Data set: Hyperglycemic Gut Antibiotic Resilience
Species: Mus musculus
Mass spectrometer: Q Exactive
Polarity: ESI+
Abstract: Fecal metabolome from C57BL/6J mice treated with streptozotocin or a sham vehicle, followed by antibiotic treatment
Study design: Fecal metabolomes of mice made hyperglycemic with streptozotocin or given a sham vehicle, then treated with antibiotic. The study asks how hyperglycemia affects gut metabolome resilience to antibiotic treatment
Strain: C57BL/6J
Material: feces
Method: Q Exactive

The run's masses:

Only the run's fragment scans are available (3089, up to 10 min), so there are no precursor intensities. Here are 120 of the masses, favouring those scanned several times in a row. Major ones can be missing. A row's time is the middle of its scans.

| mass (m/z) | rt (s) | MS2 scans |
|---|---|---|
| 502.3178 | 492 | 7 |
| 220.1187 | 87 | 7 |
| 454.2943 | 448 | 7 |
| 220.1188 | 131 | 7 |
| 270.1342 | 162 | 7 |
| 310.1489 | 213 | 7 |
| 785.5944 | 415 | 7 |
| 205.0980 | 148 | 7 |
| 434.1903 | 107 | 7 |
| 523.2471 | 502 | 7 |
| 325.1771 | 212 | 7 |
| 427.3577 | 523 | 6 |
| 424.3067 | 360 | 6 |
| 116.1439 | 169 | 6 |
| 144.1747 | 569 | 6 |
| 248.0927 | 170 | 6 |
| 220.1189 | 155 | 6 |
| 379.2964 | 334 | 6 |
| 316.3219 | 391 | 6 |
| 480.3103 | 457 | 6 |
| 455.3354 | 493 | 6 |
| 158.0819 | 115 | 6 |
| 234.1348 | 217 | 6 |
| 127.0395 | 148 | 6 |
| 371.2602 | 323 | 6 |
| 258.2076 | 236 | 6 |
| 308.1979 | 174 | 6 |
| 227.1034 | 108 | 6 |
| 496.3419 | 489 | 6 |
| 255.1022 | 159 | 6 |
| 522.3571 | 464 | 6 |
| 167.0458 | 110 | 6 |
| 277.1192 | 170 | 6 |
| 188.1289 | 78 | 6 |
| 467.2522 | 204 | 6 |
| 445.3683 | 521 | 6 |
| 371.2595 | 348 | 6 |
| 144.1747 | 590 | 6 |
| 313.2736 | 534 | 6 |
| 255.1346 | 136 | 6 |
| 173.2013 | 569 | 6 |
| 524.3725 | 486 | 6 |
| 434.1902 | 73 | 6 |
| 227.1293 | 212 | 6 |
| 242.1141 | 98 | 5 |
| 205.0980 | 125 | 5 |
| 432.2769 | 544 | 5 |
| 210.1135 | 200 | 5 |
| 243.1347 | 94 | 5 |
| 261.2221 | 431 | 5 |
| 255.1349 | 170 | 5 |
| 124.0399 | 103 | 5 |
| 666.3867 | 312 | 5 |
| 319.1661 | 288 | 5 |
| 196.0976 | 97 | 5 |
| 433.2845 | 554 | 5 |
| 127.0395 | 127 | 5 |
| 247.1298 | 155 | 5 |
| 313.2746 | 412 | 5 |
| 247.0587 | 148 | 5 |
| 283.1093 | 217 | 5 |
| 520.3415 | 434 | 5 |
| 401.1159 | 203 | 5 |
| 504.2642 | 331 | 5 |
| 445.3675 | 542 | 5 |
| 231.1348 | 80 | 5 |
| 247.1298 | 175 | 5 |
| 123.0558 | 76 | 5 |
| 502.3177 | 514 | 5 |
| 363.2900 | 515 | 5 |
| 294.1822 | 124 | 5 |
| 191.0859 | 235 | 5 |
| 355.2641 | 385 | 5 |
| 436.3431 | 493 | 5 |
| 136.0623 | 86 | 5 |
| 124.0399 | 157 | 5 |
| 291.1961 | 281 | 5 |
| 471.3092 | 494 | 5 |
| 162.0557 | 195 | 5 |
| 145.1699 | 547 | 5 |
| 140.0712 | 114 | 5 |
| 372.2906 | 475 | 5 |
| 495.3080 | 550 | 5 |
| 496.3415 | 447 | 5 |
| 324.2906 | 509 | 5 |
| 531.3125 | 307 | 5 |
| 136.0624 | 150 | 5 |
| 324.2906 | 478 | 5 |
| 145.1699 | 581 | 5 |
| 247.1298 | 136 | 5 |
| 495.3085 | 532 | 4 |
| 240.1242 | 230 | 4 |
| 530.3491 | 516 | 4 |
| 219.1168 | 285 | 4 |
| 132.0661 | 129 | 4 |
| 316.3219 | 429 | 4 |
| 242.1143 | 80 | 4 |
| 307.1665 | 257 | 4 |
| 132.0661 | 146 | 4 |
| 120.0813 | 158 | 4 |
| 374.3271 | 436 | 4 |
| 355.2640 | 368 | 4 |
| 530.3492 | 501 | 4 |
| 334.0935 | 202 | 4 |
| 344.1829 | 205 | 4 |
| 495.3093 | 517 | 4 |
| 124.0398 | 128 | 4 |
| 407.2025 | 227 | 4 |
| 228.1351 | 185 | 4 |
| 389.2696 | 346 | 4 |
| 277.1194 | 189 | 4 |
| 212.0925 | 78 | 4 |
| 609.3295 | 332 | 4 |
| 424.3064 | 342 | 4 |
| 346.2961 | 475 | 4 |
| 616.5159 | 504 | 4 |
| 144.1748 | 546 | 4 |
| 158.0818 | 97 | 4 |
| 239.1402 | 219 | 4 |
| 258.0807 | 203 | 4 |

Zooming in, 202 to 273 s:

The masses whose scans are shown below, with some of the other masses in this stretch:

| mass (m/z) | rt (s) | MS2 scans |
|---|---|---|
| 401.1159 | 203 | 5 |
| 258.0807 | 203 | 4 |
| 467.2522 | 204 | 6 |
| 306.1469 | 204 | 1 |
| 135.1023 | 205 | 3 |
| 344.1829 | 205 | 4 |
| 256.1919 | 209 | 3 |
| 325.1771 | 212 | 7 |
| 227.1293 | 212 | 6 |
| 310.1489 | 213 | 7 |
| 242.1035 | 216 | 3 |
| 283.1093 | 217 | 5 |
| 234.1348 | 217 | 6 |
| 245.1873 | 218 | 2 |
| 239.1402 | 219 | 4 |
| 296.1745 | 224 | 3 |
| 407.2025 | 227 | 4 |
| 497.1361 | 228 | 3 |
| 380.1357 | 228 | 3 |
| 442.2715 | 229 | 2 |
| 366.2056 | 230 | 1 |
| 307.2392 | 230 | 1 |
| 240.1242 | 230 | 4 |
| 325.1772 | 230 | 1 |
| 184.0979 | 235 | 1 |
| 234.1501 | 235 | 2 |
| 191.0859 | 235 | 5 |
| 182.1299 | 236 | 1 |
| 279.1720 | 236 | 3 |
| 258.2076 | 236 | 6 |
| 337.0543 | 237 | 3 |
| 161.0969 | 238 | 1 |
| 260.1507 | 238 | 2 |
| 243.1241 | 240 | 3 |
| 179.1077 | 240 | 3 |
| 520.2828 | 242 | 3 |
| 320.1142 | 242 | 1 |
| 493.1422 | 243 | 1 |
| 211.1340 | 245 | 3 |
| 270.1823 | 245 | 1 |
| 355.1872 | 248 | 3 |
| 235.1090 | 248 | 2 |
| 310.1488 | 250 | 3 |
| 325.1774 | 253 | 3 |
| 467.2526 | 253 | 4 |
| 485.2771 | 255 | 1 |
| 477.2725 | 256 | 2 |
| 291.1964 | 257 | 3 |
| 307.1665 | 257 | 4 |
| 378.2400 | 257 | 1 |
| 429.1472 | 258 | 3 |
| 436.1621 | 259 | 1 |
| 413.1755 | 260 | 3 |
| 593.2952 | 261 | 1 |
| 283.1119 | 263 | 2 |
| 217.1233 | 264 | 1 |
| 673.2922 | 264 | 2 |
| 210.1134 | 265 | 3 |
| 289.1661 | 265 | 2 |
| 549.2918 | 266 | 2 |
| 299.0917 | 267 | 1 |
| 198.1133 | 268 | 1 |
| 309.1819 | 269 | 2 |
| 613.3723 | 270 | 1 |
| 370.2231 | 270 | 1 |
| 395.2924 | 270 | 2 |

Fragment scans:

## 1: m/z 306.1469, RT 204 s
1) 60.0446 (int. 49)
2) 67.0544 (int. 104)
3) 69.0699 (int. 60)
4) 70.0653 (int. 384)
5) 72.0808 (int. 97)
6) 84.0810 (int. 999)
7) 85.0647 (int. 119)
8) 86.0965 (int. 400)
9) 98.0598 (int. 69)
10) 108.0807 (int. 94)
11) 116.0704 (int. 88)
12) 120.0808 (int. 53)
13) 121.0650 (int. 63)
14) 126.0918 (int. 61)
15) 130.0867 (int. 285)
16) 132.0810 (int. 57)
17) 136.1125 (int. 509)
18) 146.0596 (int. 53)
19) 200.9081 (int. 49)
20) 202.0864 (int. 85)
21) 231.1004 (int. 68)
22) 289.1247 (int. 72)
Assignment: Formula candidates: C13H25NO5P+ 0.34. Fragments with one fitting formula: 136.1125 C9H14N+, 132.0810 C9H10N+, 130.0867 C6H12NO2+, 126.0918 C7H12NO+, 120.0808 C8H10N+, 116.0704 C5H10NO2+, 108.0807 C7H10N+, 86.0965 C5H12N+, 84.0810 C5H10N+, 72.0808 C4H10N+, 70.0653 C4H8N+, 69.0699 C5H9+, 67.0544 C5H7+.

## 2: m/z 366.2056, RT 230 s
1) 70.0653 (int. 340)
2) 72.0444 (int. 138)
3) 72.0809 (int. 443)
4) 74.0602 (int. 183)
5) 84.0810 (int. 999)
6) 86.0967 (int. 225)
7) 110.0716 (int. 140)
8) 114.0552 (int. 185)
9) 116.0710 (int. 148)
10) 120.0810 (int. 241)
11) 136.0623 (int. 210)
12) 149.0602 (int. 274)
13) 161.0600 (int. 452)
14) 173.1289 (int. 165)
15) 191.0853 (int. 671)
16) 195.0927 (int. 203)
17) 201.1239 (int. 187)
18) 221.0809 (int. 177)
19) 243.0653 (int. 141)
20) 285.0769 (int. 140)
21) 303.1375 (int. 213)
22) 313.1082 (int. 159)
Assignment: Ion formula probably C18H28N3O5+. A better scan would help confirm this. Estimated probability 0.69.
Peaks: 221.0809: C12H13O4+; 201.1239: C9H17N2O3+; 195.0927: C13H11N2+; 191.0853: C15H11+; 173.1289: C8H17N2O2+; 161.0600: C10H9O2+; 149.0602: C9H9O2+; 120.0810: C8H10N+; 116.0710: C5H10NO2+; 114.0552: C5H8NO2+; 110.0716: C5H8N3+; 86.0967: C5H12N+; 84.0810: C5H10N+; 74.0602: C3H8NO+; 72.0809: C4H10N+; 72.0444: C3H6NO+; 70.0653: C4H8N+
Ranked candidates for C18H27N3O5 [M+H]+: Val-Thr-Phe, CC(C)C(N)C(=O)NC(C(=O)NC(Cc1ccccc1)C(=O)O)C(C)O 0.16; Thr-Val-Phe, CC(C)C(NC(=O)C(N)C(C)O)C(=O)NC(Cc1ccccc1)C(=O)O 0.05; not listed 0.79

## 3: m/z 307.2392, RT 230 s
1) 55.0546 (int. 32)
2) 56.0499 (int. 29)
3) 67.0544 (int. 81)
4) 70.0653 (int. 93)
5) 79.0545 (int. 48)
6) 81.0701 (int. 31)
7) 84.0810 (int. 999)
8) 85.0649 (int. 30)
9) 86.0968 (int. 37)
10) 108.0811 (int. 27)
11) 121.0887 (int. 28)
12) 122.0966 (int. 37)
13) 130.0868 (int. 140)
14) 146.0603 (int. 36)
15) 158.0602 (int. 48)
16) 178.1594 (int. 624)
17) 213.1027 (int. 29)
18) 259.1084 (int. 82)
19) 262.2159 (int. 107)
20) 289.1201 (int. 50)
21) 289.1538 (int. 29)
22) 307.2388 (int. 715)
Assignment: The ion is C18H31N2O2+. Estimated probability 0.98. Class: Carboxylic acids and derivatives.
Peaks: 307.2388: precursor; 262.2159: C17H28NO+; 178.1594: C12H20N+; 158.0602: C10H8NO+; 130.0868: C6H12NO2+; 84.0810: C5H10N+; 79.0545: C6H7+; 70.0653: C4H8N+; 67.0544: C5H7+

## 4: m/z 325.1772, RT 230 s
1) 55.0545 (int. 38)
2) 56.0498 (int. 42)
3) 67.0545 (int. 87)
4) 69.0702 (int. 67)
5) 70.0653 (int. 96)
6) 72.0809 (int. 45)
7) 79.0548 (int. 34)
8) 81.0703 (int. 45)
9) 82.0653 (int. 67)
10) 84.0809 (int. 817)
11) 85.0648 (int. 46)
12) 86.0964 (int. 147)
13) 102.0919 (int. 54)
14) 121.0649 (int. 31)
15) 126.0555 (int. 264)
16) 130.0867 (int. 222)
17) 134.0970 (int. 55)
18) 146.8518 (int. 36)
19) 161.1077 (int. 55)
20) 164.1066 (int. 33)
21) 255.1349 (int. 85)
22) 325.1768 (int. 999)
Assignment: Likely formula C16H24N2O5 ([M+H]+, ion C16H25N2O5+). Estimated probability 0.84. Class: Carboxylic acids and derivatives.
Peaks: 325.1768: precursor; 255.1349: C12H19N2O4+; 164.1066: C10H14NO+; 161.1077: C10H13N2+; 134.0970: C9H12N+; 130.0867: C6H12NO2+; 126.0555: C6H8NO2+; 102.0919: C5H12NO+; 86.0964: C5H12N+; 85.0648: C5H9O+; 84.0809: C5H10N+; 82.0653: C5H8N+; 81.0703: C6H9+; 79.0548: C6H7+; 72.0809: C4H10N+; 70.0653: C4H8N+; 69.0702: C5H9+; 67.0545: C5H7+; 56.0498: C3H6N+; 55.0545: C4H7+

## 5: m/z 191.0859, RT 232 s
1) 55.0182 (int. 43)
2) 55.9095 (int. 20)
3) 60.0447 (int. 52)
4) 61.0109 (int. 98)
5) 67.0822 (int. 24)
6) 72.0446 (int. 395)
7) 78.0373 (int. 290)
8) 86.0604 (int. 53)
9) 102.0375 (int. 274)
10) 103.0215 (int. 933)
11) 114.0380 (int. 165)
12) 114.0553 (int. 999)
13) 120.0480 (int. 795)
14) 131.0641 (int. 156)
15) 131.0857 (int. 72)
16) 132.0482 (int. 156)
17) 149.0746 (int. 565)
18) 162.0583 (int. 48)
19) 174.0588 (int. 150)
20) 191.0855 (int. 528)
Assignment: Likely formula C7H14N2O2S ([M+H]+, ion C7H15N2O2S+). Estimated probability 0.90. Class: Carboxylic acids and derivatives.
Peaks: 191.0855: precursor; 174.0588: C7H12NO2S+; 162.0583: C6H12NO2S+; 149.0746: C5H13N2OS+; 132.0482: C5H10NOS+; 131.0641: C5H11N2S+; 120.0480: C4H10NOS+; 114.0553: C5H8NO2+; 114.0380: C5H8NS+; 103.0215: C4H7OS+; 102.0375: C4H8NS+; 86.0604: C4H8NO+; 78.0373: C2H8NS+; 72.0446: C3H6NO+; 61.0109: C2H5S+; 60.0447: C2H6NO+; 55.0182: C3H3O+
Ranked candidates for C7H14N2O2S [M+H]+: S-[2-(3-aminopropanoylamino)ethyl] ethanethioate, CC(=O)SCCNC(=O)CCN 0.38; CC(=O)NCCC(=O)SCCN (in silico) 0.04; not listed 0.58

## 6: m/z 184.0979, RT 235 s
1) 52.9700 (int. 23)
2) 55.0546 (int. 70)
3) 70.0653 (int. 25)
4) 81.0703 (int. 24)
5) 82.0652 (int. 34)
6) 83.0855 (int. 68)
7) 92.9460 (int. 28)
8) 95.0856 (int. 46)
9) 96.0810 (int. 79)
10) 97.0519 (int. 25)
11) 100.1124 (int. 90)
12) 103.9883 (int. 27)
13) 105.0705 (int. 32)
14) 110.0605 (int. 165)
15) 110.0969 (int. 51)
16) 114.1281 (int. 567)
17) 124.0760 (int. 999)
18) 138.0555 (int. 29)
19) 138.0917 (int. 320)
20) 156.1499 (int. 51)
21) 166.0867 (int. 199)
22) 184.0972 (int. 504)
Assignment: The ion is C9H14NO3+. Estimated probability 1.00.
Peaks: 184.0972: precursor; 166.0867: C9H12NO2+; 138.0917: C8H12NO+; 124.0760: C7H10NO+; 110.0969: C7H12N+; 110.0605: C6H8NO+; 100.1124: C6H14N+; 96.0810: C6H10N+; 95.0856: C7H11+; 83.0855: C6H11+; 55.0546: C4H7+

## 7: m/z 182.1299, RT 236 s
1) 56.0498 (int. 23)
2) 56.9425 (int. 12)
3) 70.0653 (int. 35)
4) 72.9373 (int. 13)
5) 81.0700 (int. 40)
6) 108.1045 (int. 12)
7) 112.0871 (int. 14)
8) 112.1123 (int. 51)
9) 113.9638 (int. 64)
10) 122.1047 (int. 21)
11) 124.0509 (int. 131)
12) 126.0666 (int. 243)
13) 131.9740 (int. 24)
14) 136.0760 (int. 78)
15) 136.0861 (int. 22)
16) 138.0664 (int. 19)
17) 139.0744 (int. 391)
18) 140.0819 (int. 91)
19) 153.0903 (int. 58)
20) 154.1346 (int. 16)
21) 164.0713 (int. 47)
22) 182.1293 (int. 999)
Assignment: Likely formula C9H15N3O ([M+H]+, ion C9H16N3O+). Estimated probability 0.90.
Peaks: 182.1293: precursor; 154.1346: C8H16N3+; 153.0903: C7H11N3O+•; 140.0819: C6H10N3O+; 139.0744: C6H9N3O+•; 138.0664: C6H8N3O+; 136.0760: C8H10NO+; 126.0666: C5H8N3O+; 124.0509: C5H6N3O+; 112.1123: C7H14N+; 81.0700: C6H9+; 70.0653: C4H8N+; 56.0498: C3H6N+

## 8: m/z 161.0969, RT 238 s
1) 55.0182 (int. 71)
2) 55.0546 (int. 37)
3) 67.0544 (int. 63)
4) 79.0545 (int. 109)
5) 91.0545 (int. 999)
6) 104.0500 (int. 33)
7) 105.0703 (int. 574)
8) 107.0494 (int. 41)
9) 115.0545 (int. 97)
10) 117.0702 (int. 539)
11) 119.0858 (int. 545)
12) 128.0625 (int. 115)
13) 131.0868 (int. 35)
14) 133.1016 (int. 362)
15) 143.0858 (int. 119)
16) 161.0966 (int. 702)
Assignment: The ion is C11H13O+. Estimated probability 1.00.
Peaks: 161.0966: precursor; 143.0858: C11H11+; 133.1016: C10H13+; 128.0625: C10H8+•; 119.0858: C9H11+; 117.0702: C9H9+; 115.0545: C9H7+; 107.0494: C7H7O+; 105.0703: C8H9+; 91.0545: C7H7+; 79.0545: C6H7+; 67.0544: C5H7+; 55.0182: C3H3O+

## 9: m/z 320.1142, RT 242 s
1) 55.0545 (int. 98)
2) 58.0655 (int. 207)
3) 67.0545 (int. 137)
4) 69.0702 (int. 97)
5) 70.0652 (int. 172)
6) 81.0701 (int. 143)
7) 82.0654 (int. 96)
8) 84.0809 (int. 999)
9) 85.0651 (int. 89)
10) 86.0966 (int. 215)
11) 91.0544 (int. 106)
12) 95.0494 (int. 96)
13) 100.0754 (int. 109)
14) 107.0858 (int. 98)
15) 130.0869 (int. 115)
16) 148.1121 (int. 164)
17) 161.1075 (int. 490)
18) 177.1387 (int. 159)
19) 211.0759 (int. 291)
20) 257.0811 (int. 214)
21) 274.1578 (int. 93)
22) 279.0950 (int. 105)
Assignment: The ion is C16H18NO6+. Estimated probability 1.00.
Peaks: 257.0811: C15H13O4+; 211.0759: C14H11O2+; 148.1121: C10H14N+; 130.0869: C6H12NO2+; 107.0858: C8H11+; 100.0754: C5H10NO+; 95.0494: C6H7O+; 91.0544: C7H7+; 86.0966: C5H12N+; 85.0651: C5H9O+; 84.0809: C5H10N+; 82.0654: C5H8N+; 81.0701: C6H9+; 70.0652: C4H8N+; 69.0702: C5H9+; 67.0545: C5H7+; 58.0655: C3H8N+; 55.0545: C4H7+

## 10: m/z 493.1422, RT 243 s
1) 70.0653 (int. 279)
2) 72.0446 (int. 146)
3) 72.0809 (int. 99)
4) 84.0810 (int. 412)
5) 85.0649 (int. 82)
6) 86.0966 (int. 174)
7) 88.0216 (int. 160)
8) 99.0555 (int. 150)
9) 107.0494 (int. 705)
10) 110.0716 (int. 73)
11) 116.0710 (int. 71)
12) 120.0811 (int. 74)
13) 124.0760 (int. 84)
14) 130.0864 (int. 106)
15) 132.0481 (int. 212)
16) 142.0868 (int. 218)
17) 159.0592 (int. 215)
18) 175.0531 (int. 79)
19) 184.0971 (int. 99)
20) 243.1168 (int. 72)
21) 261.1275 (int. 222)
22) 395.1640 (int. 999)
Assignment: Likely formula C19H29N2O9PS ([M+H]+, ion C19H30N2O9PS+). Estimated probability 0.89. Class: Carboxylic acids and derivatives.
Peaks: 395.1640: C19H27N2O5S+; 184.0971: C9H14NO3+; 159.0592: C6H11N2OS+; 142.0868: C7H12NO2+; 132.0481: C5H10NOS+; 130.0864: C6H12NO2+; 124.0760: C7H10NO+; 120.0811: C8H10N+; 116.0710: C5H10NO2+; 107.0494: C7H7O+; 99.0555: C4H7N2O+; 88.0216: C3H6NS+; 86.0966: C5H12N+; 85.0649: C5H9O+; 84.0810: C5H10N+; 72.0809: C4H10N+; 72.0446: C3H6NO+; 70.0653: C4H8N+
Ranked candidates for C19H29N2O9PS [M+H]+: CC(C)(COP(=O)(O)O)C(O)C(=O)NCCC(=O)NCCSC(=O)Cc1ccc(O)cc1 (in silico) 0.19; not listed 0.81

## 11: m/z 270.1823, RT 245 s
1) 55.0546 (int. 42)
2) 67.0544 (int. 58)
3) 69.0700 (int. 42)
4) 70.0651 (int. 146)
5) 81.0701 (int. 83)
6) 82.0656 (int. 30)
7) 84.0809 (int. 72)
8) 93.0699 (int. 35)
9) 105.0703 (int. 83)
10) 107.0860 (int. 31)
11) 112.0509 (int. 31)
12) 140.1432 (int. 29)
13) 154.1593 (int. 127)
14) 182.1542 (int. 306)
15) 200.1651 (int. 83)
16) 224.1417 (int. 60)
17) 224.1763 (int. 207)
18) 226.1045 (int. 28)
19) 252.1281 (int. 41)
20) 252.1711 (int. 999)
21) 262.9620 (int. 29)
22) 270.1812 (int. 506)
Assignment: Formula C13H23N3O3 ([M+H]+), rings plus double bonds: 4. No structure assigned.
Peaks: 270.1812: precursor; 252.1711: C13H22N3O2+; 224.1763: C12H22N3O+; 200.1651: C11H22NO2+; 182.1542: C11H20NO+; 154.1593: C10H20N+; 105.0703: C8H9+; 84.0809: C5H10N+; 81.0701: C6H9+; 70.0651: C4H8N+; 69.0700: C5H9+; 67.0544: C5H7+; 55.0546: C4H7+

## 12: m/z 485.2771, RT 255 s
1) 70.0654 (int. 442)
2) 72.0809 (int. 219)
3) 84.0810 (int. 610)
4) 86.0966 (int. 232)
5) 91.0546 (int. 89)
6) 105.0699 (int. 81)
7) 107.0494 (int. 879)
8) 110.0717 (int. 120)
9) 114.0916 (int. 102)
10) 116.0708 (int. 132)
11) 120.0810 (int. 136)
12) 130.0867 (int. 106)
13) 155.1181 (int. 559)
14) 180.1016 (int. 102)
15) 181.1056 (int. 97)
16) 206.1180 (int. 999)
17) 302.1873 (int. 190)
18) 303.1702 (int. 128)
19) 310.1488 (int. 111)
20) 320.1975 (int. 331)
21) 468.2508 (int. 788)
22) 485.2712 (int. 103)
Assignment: The ion is C26H37N4O5+. Estimated probability 0.92.
Peaks: 485.2712: precursor; 468.2508: C26H34N3O5+; 320.1975: C17H26N3O3+; 303.1702: C17H23N2O3+; 302.1873: C17H24N3O2+; 206.1180: C12H16NO2+; 180.1016: C10H14NO2+; 155.1181: C8H15N2O+; 130.0867: C6H12NO2+; 120.0810: C8H10N+; 116.0708: C5H10NO2+; 114.0916: C6H12NO+; 110.0717: C5H8N3+; 107.0494: C7H7O+; 105.0699: C8H9+; 91.0546: C7H7+; 86.0966: C5H12N+; 84.0810: C5H10N+; 72.0809: C4H10N+; 70.0654: C4H8N+

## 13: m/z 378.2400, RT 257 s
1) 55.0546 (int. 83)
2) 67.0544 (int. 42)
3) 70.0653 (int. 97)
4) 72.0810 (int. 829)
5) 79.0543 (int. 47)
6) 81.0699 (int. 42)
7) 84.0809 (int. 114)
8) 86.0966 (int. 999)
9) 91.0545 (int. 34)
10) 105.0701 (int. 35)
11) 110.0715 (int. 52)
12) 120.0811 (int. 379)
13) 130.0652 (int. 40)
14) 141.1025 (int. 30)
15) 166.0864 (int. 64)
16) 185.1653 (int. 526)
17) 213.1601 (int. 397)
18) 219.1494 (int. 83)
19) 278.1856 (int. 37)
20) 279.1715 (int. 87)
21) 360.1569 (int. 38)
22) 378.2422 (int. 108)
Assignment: [M+H]+ of C20H31N3O4; a weak lead is Val-Phe-Ile, CCC(C)C(NC(=O)C(Cc1ccccc1)NC(=O)C(N)C(C)C)C(=O)O or something close to it. Estimated probability 0.52. Class: Polypeptides.
Peaks: 378.2422: precursor; 279.1715: C15H23N2O3+; 219.1494: C13H19N2O+; 213.1601: C11H21N2O2+; 185.1653: C10H21N2O+; 166.0864: C9H12NO2+; 120.0811: C8H10N+; 110.0715: C5H8N3+; 86.0966: C5H12N+; 84.0809: C5H10N+; 81.0699: C6H9+; 79.0543: C6H7+; 72.0810: C4H10N+; 70.0653: C4H8N+; 67.0544: C5H7+; 55.0546: C4H7+

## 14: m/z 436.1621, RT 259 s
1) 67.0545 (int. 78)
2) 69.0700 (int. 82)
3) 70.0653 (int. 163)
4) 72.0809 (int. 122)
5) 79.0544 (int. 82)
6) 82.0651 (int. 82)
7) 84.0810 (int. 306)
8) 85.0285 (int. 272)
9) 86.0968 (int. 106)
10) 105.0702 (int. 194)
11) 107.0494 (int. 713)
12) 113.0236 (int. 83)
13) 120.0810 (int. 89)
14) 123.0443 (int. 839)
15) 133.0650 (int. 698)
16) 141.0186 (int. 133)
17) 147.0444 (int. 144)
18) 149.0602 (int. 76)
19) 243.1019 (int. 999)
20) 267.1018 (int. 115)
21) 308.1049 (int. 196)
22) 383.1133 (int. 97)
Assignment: The ion is C21H26NO9+. Estimated probability 1.00. Class: Isoflavonoids.
Peaks: 383.1133: C21H19O7+; 308.1049: C19H16O4+•; 267.1018: C17H15O3+; 243.1019: C15H15O3+; 149.0602: C9H9O2+; 147.0444: C9H7O2+; 141.0186: C6H5O4+; 133.0650: C9H9O+; 123.0443: C7H7O2+; 113.0236: C5H5O3+; 107.0494: C7H7O+; 105.0702: C8H9+; 85.0285: C4H5O2+; 79.0544: C6H7+; 69.0700: C5H9+; 67.0545: C5H7+

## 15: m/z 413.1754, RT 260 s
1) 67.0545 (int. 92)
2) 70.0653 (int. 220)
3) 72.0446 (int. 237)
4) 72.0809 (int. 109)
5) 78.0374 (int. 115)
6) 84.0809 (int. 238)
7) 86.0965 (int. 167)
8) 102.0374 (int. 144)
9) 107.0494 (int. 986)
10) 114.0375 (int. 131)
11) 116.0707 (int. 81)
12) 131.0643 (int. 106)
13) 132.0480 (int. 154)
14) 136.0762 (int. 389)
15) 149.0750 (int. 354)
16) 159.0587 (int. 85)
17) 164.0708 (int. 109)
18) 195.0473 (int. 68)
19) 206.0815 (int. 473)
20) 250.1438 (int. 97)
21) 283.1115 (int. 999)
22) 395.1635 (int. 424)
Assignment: Likely formula C19H28N2O6S ([M+H]+, ion C19H29N2O6S+). Estimated probability 0.98. Class: Carboxylic acids and derivatives.
Peaks: 395.1635: C19H27N2O5S+; 283.1115: C13H19N2O3S+; 250.1438: C14H20NO3+; 206.0815: C11H12NO3+; 195.0473: C10H11O2S+; 164.0708: C9H10NO2+; 159.0587: C6H11N2OS+; 149.0750: C5H13N2OS+; 136.0762: C8H10NO+; 132.0480: C5H10NOS+; 131.0643: C5H11N2S+; 116.0707: C5H10NO2+; 114.0375: C5H8NS+; 107.0494: C7H7O+; 102.0374: C4H8NS+; 86.0965: C5H12N+; 84.0809: C5H10N+; 78.0374: C2H8NS+; 72.0809: C4H10N+; 72.0446: C3H6NO+; 70.0653: C4H8N+; 67.0545: C5H7+
Ranked candidates for C19H28N2O6S [M+H]+: CC(C)(CO)C(O)C(=O)NCCC(=O)NCCSC(=O)Cc1ccc(O)cc1 (in silico) 0.18; not listed 0.82

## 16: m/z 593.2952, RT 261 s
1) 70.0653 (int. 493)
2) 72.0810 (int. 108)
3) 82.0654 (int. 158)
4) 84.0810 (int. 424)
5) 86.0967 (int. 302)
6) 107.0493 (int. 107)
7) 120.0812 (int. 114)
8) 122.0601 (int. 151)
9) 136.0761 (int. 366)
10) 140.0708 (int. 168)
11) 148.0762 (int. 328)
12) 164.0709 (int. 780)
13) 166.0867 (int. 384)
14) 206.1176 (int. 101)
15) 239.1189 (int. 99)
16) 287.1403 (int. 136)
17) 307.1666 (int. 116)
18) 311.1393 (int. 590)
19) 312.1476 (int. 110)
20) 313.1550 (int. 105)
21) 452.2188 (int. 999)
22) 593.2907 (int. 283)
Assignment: Likely formula C32H40N4O7 ([M+H]+, ion C32H41N4O7+). Estimated probability 0.81. Class: Tetrapyrroles and derivatives.
Peaks: 452.2188: C25H30N3O5+; 313.1550: C18H21N2O3+; 312.1476: C18H20N2O3+•; 311.1393: C18H19N2O3+; 307.1666: C16H23N2O4+; 287.1403: C16H19N2O3+; 239.1189: C15H15N2O+; 206.1176: C12H16NO2+; 166.0867: C9H12NO2+; 164.0709: C9H10NO2+; 148.0762: C9H10NO+; 140.0708: C7H10NO2+; 136.0761: C8H10NO+; 122.0601: C7H8NO+; 120.0812: C8H10N+; 107.0493: C7H7O+; 86.0967: C5H12N+; 84.0810: C5H10N+; 82.0654: C5H8N+; 72.0810: C4H10N+; 70.0653: C4H8N+

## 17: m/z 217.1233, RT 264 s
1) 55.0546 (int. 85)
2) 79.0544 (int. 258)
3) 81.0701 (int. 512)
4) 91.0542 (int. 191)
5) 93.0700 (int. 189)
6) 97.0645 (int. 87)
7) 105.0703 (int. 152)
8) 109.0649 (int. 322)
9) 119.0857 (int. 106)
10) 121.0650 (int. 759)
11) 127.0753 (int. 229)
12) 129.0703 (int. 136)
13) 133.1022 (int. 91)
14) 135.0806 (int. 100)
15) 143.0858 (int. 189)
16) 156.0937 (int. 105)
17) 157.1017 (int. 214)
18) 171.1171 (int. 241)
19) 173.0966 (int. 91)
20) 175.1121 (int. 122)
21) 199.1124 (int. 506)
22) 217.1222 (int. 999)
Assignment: The ion is C14H17O2+. Estimated probability 0.99.
Peaks: 217.1222: precursor; 199.1124: C14H15O+; 175.1121: C12H15O+; 173.0966: C12H13O+; 171.1171: C13H15+; 157.1017: C12H13+; 156.0937: C12H12+•; 143.0858: C11H11+; 135.0806: C9H11O+; 133.1022: C10H13+; 129.0703: C10H9+; 127.0753: C7H11O2+; 121.0650: C8H9O+; 119.0857: C9H11+; 109.0649: C7H9O+; 105.0703: C8H9+; 97.0645: C6H9O+; 93.0700: C7H9+; 91.0542: C7H7+; 81.0701: C6H9+; 79.0544: C6H7+; 55.0546: C4H7+

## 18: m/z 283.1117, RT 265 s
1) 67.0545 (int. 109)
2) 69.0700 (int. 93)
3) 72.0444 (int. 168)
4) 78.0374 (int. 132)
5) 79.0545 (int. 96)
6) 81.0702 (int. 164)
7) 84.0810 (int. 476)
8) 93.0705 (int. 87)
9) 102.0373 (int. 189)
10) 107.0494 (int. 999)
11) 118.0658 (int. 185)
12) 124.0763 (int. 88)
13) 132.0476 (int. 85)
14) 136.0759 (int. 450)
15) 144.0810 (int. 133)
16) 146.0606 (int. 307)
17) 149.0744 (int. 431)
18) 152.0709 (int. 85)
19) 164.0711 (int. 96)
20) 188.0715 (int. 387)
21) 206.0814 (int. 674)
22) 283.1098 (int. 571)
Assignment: Formula candidates: C13H19N2O3S+ 0.63. Top candidate: [M+H]+ of C13H18N2O3S. If C13H19N2O3S+: fragment formulas: 206.0814 C11H12NO3+, 188.0715 C11H10NO2+, 164.0711 C9H10NO2+, 152.0709 C8H10NO2+, 149.0744 C5H13N2OS+, 146.0606 C9H8NO+, 144.0810 C10H10N+, 136.0759 C8H10NO+, 132.0476 C5H10NOS+, 124.0763 C7H10NO+, 118.0658 C8H8N+, 107.0494 C7H7O+, 102.0373 C4H8NS+, 93.0705 C7H9+, 84.0810 C5H10N+, 81.0702 C6H9+, 79.0545 C6H7+, 78.0374 C2H8NS+, 72.0444 C3H6NO+, 69.0700 C5H9+, 67.0545 C5H7+.

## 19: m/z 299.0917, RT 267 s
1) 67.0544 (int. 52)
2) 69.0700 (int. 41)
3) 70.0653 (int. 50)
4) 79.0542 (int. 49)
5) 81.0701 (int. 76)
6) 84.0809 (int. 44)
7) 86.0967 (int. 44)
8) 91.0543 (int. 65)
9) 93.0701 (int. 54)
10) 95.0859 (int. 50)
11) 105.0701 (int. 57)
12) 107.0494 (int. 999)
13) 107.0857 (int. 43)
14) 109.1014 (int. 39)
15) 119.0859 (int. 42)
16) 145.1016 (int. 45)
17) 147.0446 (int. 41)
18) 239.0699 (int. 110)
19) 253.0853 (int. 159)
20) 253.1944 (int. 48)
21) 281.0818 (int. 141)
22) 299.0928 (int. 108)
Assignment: The ion is C17H15O5+. Estimated probability 1.00.
Peaks: 299.0928: precursor; 281.0818: C17H13O4+; 253.0853: C16H13O3+; 239.0699: C15H11O3+; 147.0446: C9H7O2+; 119.0859: C9H11+; 107.0494: C7H7O+; 105.0701: C8H9+; 93.0701: C7H9+; 91.0543: C7H7+; 81.0701: C6H9+; 79.0542: C6H7+; 69.0700: C5H9+; 67.0544: C5H7+
Ranked candidates for C17H14O5 [M+H]+: O=C1C=C(c2ccc(O)cc2O)C(Cc2ccc(O)cc2)O1 0.41; O=C1OC(Cc2ccc(O)cc2)C(c2ccc(O)cc2)=C1O 0.04; not listed 0.55

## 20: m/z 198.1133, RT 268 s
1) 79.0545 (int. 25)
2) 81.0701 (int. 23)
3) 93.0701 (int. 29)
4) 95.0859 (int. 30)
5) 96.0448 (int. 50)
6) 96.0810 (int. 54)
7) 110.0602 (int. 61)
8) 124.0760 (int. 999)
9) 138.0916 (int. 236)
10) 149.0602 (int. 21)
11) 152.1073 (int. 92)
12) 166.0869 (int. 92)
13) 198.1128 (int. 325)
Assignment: Likely formula C10H15NO3 ([M+H]+, ion C10H16NO3+). Estimated probability 0.72.
Peaks: 198.1128: precursor; 166.0869: C9H12NO2+; 152.1073: C9H14NO+; 138.0916: C8H12NO+; 124.0760: C7H10NO+; 110.0602: C6H8NO+; 96.0810: C6H10N+; 96.0448: C5H6NO+

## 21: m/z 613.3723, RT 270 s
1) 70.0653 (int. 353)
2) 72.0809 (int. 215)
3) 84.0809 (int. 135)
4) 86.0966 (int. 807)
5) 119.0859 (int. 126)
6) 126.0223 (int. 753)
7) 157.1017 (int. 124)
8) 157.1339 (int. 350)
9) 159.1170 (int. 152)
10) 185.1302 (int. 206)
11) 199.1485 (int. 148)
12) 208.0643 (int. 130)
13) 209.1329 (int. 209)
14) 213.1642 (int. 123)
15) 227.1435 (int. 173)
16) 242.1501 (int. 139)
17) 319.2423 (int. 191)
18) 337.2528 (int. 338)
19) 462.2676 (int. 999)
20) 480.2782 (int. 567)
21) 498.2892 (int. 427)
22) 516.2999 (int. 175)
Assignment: Fragments with one fitting formula: 159.1170 C12H15+, 157.1017 C12H13+, 119.0859 C9H11+, 86.0966 C5H12N+, 84.0809 C5H10N+, 72.0809 C4H10N+, 70.0653 C4H8N+.

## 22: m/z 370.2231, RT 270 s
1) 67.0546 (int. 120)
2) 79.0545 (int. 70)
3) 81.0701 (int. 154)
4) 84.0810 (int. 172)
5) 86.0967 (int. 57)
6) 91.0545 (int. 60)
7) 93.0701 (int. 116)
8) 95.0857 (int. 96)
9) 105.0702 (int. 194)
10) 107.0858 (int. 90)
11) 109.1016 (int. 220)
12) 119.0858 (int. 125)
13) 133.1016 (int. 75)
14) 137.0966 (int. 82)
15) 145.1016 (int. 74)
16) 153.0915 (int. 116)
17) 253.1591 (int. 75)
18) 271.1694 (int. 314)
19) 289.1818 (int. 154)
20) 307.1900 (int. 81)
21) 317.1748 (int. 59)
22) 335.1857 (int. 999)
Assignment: Ion formula probably C19H32NO6+. Estimated probability 0.72.
Peaks: 335.1857: C19H27O5+; 317.1748: C19H25O4+; 307.1900: C18H27O4+; 289.1818: C18H25O3+; 271.1694: C18H23O2+; 253.1591: C18H21O+; 153.0915: C9H13O2+; 145.1016: C11H13+; 137.0966: C9H13O+; 133.1016: C10H13+; 119.0858: C9H11+; 109.1016: C8H13+; 107.0858: C8H11+; 105.0702: C8H9+; 95.0857: C7H11+; 93.0701: C7H9+; 91.0545: C7H7+; 81.0701: C6H9+; 79.0545: C6H7+; 67.0546: C5H7+

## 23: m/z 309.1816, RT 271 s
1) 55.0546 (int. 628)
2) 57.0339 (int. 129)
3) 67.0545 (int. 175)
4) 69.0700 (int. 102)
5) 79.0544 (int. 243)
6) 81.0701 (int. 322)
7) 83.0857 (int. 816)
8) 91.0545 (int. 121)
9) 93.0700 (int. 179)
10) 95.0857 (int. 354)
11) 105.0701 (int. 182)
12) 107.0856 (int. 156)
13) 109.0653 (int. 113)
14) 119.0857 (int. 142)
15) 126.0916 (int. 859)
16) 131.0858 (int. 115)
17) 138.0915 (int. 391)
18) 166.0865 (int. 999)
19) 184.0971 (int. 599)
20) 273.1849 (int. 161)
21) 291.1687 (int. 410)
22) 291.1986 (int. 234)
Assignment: Ion formula probably C16H25N2O4+. Estimated probability 0.55.
Peaks: 184.0971: C9H14NO3+; 166.0865: C9H12NO2+; 138.0915: C8H12NO+; 131.0858: C10H11+; 126.0916: C7H12NO+; 119.0857: C9H11+; 109.0653: C7H9O+; 107.0856: C8H11+; 105.0701: C8H9+; 95.0857: C7H11+; 93.0700: C7H9+; 91.0545: C7H7+; 83.0857: C6H11+; 81.0701: C6H9+; 79.0544: C6H7+; 69.0700: C5H9+; 67.0545: C5H7+; 57.0339: C3H5O+; 55.0546: C4H7+

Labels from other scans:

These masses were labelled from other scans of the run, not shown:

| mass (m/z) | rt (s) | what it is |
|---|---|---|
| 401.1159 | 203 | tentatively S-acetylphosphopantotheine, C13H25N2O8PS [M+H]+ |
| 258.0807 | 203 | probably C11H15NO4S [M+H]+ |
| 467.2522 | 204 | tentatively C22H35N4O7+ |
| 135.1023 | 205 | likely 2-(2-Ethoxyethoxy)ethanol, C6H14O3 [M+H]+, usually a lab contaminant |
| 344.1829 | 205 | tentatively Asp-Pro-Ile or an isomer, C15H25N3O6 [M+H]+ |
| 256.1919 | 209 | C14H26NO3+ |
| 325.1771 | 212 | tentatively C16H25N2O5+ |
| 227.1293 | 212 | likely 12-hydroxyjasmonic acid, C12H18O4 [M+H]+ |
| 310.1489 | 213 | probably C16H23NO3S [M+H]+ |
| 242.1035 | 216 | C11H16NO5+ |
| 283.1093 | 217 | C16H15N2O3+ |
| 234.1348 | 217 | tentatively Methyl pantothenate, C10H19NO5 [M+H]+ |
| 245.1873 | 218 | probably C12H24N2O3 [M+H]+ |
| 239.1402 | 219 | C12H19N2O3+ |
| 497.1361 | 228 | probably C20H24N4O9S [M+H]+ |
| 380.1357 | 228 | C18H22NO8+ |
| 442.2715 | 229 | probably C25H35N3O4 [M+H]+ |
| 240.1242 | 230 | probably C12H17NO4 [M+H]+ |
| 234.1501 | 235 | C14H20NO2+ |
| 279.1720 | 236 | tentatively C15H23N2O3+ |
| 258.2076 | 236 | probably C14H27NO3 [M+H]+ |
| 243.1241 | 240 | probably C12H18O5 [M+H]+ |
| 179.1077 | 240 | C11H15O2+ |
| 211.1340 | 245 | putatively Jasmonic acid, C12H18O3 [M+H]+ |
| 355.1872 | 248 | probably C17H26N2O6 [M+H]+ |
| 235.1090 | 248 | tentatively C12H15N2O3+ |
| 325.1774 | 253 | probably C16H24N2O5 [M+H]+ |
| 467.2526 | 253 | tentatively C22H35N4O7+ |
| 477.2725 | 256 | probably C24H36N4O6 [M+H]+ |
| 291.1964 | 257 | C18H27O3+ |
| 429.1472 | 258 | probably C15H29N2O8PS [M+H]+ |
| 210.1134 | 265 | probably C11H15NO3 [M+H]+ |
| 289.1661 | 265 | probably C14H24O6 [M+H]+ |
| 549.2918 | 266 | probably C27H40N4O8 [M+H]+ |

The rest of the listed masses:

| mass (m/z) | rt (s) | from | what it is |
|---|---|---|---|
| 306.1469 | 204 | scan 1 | unlabelled |
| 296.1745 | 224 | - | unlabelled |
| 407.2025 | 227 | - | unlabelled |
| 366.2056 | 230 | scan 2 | tentatively C18H28N3O5+ |
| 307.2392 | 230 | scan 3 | C18H31N2O2+ |
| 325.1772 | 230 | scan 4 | probably C16H24N2O5 [M+H]+ |
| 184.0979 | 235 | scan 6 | C9H14NO3+ |
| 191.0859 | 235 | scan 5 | probably C7H14N2O2S [M+H]+ |
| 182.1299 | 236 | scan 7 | probably C9H15N3O [M+H]+ |
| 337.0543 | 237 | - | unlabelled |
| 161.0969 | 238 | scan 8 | C11H13O+ |
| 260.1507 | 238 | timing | probably [M+NH4]+ of the molecule that gives 243.1241 (C12H18O5) |
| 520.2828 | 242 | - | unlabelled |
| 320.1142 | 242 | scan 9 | C16H18NO6+ |
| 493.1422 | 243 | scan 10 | probably C19H29N2O9PS [M+H]+ |
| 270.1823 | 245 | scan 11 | probably C13H23N3O3 [M+H]+ |
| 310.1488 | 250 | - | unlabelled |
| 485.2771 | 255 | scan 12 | C26H37N4O5+ |
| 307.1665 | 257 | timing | probably [M+H-H2O]+ of the molecule that gives 325.1774 (C16H24N2O5) |
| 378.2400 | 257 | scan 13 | tentatively Val-Phe-Ile or an isomer, C20H31N3O4 [M+H]+ |
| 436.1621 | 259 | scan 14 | C21H26NO9+ |
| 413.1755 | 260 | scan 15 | probably C19H28N2O6S [M+H]+ |
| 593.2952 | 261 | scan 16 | probably C32H40N4O7 [M+H]+ |
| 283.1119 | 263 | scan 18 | unlabelled |
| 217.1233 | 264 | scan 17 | C14H17O2+ |
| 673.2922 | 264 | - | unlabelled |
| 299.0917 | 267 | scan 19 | C17H15O5+ |
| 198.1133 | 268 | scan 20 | probably C10H15NO3 [M+H]+ |
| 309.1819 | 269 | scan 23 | tentatively C16H25N2O4+ |
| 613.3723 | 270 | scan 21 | unlabelled |
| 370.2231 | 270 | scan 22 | tentatively C19H32NO6+ |
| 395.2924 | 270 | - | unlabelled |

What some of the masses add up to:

- At 240 s, 2 masses probably come from one molecule, C12H18O5: 243.1241 [M+H]+ and 260.1507 [M+NH4]+.
- At 253 s, 2 masses probably come from one molecule, C16H24N2O5: 325.1774 [M+H]+ and 307.1665 [M+H-H2O]+.